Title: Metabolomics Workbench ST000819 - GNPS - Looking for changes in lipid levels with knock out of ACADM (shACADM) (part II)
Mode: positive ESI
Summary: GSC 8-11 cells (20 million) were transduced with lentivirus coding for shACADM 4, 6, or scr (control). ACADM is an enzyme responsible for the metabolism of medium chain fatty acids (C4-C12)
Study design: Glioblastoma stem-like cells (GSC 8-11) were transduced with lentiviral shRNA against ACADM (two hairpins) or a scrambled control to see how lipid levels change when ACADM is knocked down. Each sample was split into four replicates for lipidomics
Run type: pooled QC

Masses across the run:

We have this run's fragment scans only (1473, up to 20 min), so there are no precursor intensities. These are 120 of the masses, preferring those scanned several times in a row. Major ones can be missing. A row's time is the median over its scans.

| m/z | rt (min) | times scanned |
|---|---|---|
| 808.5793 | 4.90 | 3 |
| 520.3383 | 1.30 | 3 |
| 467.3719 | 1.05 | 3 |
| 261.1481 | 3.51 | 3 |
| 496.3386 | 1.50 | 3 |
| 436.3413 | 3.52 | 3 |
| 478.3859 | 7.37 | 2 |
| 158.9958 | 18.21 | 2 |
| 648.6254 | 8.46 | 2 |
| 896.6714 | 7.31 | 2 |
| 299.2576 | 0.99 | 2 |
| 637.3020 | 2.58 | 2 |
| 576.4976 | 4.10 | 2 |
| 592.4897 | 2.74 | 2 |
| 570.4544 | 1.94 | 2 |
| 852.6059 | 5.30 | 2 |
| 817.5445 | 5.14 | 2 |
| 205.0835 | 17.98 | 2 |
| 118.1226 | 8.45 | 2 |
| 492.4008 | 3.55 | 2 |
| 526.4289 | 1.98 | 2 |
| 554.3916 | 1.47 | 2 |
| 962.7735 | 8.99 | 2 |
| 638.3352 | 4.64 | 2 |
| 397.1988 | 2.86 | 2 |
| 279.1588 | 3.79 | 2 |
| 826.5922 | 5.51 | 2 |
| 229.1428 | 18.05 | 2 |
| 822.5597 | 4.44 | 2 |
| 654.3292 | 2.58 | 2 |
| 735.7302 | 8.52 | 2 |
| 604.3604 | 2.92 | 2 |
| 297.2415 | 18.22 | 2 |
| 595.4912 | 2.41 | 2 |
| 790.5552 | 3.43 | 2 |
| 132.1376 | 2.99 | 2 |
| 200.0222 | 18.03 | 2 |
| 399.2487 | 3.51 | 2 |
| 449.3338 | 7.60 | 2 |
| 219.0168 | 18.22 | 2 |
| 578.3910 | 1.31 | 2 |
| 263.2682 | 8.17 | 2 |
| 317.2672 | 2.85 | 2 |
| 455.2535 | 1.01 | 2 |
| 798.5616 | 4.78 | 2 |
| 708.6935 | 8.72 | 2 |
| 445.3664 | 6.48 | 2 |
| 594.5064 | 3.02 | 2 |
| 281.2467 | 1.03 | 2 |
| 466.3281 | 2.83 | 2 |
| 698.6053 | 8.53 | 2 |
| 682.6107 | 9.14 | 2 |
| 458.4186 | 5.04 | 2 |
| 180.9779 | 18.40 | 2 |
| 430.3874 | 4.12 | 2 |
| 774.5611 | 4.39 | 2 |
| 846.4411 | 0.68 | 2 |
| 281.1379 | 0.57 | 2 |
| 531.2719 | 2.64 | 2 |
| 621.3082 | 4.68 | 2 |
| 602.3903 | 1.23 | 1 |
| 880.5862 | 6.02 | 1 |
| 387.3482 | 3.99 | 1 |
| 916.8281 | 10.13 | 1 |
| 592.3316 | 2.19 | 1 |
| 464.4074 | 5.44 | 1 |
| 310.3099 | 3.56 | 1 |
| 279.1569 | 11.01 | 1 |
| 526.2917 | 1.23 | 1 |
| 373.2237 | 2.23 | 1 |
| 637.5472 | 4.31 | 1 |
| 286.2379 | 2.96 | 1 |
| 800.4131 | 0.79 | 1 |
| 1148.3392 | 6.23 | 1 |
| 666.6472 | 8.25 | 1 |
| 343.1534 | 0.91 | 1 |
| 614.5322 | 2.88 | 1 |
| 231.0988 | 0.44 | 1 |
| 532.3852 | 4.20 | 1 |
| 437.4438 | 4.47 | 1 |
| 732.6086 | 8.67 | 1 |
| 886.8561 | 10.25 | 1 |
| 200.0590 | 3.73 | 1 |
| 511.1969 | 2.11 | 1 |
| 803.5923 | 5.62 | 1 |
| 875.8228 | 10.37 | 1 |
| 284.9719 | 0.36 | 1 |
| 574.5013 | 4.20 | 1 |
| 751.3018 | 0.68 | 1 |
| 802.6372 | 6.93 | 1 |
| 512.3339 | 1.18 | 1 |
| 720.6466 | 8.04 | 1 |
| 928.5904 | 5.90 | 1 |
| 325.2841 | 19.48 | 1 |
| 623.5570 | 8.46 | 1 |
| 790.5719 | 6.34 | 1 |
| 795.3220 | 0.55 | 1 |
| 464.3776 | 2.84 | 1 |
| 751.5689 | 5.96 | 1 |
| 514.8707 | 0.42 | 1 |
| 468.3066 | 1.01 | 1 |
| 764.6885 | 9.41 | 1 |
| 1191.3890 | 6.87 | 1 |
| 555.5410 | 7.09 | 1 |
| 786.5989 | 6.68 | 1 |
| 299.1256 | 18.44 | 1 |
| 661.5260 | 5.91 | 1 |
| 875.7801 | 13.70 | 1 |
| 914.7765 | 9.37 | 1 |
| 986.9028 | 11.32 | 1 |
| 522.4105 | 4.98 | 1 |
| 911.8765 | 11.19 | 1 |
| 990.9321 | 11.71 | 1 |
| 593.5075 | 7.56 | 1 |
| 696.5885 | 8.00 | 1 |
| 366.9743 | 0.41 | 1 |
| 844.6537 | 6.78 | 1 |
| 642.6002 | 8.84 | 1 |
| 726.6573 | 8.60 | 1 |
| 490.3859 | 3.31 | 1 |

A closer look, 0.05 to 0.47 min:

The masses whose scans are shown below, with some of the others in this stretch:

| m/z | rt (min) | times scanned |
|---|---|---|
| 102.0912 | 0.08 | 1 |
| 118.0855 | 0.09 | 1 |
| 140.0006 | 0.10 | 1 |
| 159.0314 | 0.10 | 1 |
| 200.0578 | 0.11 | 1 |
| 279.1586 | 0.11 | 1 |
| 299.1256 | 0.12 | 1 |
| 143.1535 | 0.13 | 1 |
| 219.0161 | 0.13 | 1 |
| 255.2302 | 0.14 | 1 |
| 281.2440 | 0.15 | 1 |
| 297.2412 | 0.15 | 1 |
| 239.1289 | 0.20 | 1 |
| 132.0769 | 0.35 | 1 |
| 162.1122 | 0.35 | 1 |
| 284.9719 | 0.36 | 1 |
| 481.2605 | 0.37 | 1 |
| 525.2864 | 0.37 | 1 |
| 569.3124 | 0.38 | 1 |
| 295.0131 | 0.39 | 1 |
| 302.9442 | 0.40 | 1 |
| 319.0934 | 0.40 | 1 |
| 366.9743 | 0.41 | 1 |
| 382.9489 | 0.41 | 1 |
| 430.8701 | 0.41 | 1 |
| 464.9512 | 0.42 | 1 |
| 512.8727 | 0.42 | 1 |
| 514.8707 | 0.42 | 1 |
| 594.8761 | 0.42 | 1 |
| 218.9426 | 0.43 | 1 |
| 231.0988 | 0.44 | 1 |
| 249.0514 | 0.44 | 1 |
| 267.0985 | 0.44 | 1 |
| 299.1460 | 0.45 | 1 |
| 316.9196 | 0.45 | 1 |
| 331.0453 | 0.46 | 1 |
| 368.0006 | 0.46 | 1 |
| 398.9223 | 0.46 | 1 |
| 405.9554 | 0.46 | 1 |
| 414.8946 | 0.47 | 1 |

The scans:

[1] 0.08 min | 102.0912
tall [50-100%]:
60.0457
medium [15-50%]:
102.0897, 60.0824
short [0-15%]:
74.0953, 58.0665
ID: Ion formula probably C5H12NO+.

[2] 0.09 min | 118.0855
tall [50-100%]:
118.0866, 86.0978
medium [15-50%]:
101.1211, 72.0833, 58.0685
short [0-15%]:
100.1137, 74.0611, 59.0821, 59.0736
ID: Ion formula C5H12NO2+; adduct and structure open.

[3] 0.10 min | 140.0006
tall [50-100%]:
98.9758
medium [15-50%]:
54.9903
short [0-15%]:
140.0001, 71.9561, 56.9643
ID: Reads as inorganic or metal-containing ion.

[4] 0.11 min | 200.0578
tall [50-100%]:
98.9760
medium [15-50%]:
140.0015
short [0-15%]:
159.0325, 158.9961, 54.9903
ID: Probably not a sample metabolite as such: calcium adduct ion, CaC7H14NO3+.

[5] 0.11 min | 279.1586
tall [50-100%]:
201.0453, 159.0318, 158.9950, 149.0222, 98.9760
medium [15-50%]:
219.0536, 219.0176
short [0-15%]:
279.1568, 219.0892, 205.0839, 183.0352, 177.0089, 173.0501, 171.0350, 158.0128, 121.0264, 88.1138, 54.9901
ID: Probably not a sample metabolite as such: calcium adduct ion, CaC10H27N2O4+.

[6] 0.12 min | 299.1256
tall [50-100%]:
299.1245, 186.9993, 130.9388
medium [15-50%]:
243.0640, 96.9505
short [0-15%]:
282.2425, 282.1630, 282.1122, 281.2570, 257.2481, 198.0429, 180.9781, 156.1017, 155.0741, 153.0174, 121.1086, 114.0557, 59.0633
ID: Ion formula probably C12H28O2PS2+. A better scan would help confirm this.
Annotated peaks:
m/z 299.1245 C12H28O2PS2+ (precursor)
m/z 243.0640 C8H20O2PS2+
m/z 130.9388 H4O2PS2+
m/z 96.9505 H2O2PS+
Structure candidates for C12H27O2PS2 [M+H]+, most likely first:
1-bis(butylsulfanyl)phosphoryloxybutane, CCCCOP(=O)(SCCCC)SCCCC (23%)
CCCCOP(=O)(SC(C)CC)SC(C)CC (in silico) (5%)
not listed (72%)

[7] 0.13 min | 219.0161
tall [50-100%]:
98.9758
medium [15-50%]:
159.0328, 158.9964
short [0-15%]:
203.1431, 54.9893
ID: Reads as metal adduct ion.

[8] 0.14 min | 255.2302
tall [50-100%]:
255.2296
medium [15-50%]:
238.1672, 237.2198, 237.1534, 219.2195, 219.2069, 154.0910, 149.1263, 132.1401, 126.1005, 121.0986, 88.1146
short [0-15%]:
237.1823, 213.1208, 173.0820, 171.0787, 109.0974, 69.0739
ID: Losses from the precursor: H2O to 237.2198. Formula: undetermined. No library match.

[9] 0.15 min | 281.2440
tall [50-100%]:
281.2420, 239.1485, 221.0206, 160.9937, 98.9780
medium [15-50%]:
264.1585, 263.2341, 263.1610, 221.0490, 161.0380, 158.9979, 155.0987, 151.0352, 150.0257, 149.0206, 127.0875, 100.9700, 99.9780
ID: Losses from the precursor: H2O to 263.2341. Formula: undetermined. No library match.

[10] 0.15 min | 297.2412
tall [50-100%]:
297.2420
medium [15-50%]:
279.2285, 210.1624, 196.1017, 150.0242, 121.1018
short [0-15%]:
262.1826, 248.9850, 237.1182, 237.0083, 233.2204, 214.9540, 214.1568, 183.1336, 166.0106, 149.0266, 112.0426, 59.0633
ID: Low-mass fragments fit 121.1018 C9H13+. Formula: undetermined. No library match.

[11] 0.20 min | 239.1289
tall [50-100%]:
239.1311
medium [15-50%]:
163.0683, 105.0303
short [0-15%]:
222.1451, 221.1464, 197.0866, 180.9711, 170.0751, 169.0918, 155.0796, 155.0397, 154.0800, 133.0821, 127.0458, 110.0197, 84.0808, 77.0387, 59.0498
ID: Low-mass fragments fit 84.0808 C5H10N+, 77.0387 C6H5+, 59.0498 C3H7O+. Formula: undetermined. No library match.

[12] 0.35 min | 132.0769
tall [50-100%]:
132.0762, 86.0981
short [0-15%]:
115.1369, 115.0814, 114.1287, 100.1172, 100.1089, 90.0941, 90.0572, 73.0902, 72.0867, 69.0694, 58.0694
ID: Ion formula probably C4H10N3O2+. This spectrum alone may not be enough to confirm it.

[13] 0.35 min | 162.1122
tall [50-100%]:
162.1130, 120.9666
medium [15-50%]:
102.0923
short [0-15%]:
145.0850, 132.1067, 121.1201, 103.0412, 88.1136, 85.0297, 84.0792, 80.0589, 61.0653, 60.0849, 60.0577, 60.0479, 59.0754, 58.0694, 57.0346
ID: Ion formula C7H16NO3+; adduct and structure open.

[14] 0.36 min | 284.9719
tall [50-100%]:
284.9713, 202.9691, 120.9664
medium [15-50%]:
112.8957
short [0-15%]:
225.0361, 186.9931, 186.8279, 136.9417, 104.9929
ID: Reads as inorganic or metal-containing ion.

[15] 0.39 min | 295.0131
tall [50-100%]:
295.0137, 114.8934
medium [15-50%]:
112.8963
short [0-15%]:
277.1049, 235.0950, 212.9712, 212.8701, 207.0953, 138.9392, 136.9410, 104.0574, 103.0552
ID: Reads as inorganic or metal-containing ion.

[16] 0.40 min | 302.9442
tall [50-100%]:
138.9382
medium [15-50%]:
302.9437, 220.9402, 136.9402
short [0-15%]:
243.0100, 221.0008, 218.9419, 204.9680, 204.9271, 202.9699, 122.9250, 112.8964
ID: Reads as inorganic or metal-containing ion.

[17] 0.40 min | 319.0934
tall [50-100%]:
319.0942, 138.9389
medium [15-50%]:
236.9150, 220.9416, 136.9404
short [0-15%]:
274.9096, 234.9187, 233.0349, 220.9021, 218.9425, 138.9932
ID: Ion formula probably C15H20KO5+. Another ion of the same compound would help confirm this. Much of the strong signal is not assigned to this ion.

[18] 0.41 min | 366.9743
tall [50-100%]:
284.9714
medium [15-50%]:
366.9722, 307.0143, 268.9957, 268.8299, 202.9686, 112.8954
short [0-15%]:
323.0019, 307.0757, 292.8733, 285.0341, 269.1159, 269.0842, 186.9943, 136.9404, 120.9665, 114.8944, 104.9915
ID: Reads as inorganic or metal-containing ion.

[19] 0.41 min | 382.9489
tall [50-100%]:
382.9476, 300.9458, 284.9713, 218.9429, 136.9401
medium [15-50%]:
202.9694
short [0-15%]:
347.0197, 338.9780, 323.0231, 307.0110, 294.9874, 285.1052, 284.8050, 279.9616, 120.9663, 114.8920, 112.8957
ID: Reads as inorganic or metal-containing ion.

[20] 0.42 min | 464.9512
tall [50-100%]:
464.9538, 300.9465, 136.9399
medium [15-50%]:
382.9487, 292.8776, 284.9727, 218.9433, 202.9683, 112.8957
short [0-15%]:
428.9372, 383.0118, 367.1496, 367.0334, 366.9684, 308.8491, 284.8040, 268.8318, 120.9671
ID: Reads as inorganic or metal-containing ion.

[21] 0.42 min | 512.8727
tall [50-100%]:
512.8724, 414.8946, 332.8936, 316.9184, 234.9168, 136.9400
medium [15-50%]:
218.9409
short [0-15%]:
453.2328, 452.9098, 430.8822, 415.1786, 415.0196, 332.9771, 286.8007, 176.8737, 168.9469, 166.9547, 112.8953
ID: Reads as inorganic or metal-containing ion.

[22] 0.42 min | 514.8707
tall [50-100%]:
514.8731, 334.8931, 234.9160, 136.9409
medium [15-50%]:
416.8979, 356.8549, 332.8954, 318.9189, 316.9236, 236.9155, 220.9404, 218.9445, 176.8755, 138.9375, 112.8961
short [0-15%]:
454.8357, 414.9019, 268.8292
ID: Reads as inorganic or metal-containing ion.

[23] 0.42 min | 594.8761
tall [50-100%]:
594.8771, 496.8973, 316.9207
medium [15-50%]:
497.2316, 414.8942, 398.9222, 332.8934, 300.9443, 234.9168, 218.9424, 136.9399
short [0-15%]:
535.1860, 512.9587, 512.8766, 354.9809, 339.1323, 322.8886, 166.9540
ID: Reads as inorganic or metal-containing ion.

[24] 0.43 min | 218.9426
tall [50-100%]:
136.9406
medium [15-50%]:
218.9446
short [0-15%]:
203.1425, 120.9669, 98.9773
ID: Reads as inorganic or metal-containing ion.

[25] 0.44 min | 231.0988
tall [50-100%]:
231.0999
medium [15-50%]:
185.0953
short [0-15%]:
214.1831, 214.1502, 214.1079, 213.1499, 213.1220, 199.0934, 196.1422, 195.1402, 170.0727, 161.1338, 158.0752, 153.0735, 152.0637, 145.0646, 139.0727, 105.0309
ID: Losses from the precursor: CH2O2 to 185.0953. Formula: undetermined. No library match.

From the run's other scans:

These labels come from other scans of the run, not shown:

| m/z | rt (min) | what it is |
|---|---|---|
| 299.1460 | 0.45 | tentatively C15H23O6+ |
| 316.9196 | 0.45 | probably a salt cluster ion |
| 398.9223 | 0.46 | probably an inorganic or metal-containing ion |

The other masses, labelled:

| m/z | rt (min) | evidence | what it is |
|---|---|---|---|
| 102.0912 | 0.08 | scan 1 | tentatively C5H12NO+ |
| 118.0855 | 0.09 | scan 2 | probably C5H12NO2+ |
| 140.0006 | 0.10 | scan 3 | probably an inorganic or metal-containing ion |
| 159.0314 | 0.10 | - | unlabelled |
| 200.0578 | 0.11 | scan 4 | probably a calcium adduct ion |
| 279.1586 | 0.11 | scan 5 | probably a calcium adduct ion |
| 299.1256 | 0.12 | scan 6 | tentatively C12H28O2PS2+ |
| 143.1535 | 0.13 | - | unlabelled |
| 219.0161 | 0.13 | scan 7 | probably a metal adduct ion |
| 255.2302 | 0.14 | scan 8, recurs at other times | unlabelled (perhaps background, or a peak's tail) |
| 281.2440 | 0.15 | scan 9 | unlabelled |
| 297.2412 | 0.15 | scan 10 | unlabelled |
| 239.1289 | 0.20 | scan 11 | unlabelled |
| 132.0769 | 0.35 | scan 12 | tentatively C4H10N3O2+ |
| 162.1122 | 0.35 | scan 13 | probably C7H16NO3+ |
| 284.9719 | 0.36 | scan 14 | probably an inorganic or metal-containing ion |
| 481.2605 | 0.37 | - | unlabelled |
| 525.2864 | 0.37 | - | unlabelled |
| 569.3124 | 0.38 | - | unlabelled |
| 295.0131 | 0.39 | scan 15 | probably an inorganic or metal-containing ion |
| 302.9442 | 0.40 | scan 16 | probably an inorganic or metal-containing ion |
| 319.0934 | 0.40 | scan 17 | tentatively C15H20KO5+ (the spectrum may be mixed) |
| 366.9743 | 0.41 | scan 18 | probably an inorganic or metal-containing ion |
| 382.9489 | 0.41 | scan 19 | probably an inorganic or metal-containing ion |
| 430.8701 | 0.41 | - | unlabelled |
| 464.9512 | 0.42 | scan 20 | probably an inorganic or metal-containing ion |
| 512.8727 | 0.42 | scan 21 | probably an inorganic or metal-containing ion |
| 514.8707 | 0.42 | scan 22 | probably an inorganic or metal-containing ion |
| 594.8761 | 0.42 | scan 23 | probably an inorganic or metal-containing ion |
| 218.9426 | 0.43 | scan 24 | probably an inorganic or metal-containing ion |
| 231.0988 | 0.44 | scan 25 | unlabelled |
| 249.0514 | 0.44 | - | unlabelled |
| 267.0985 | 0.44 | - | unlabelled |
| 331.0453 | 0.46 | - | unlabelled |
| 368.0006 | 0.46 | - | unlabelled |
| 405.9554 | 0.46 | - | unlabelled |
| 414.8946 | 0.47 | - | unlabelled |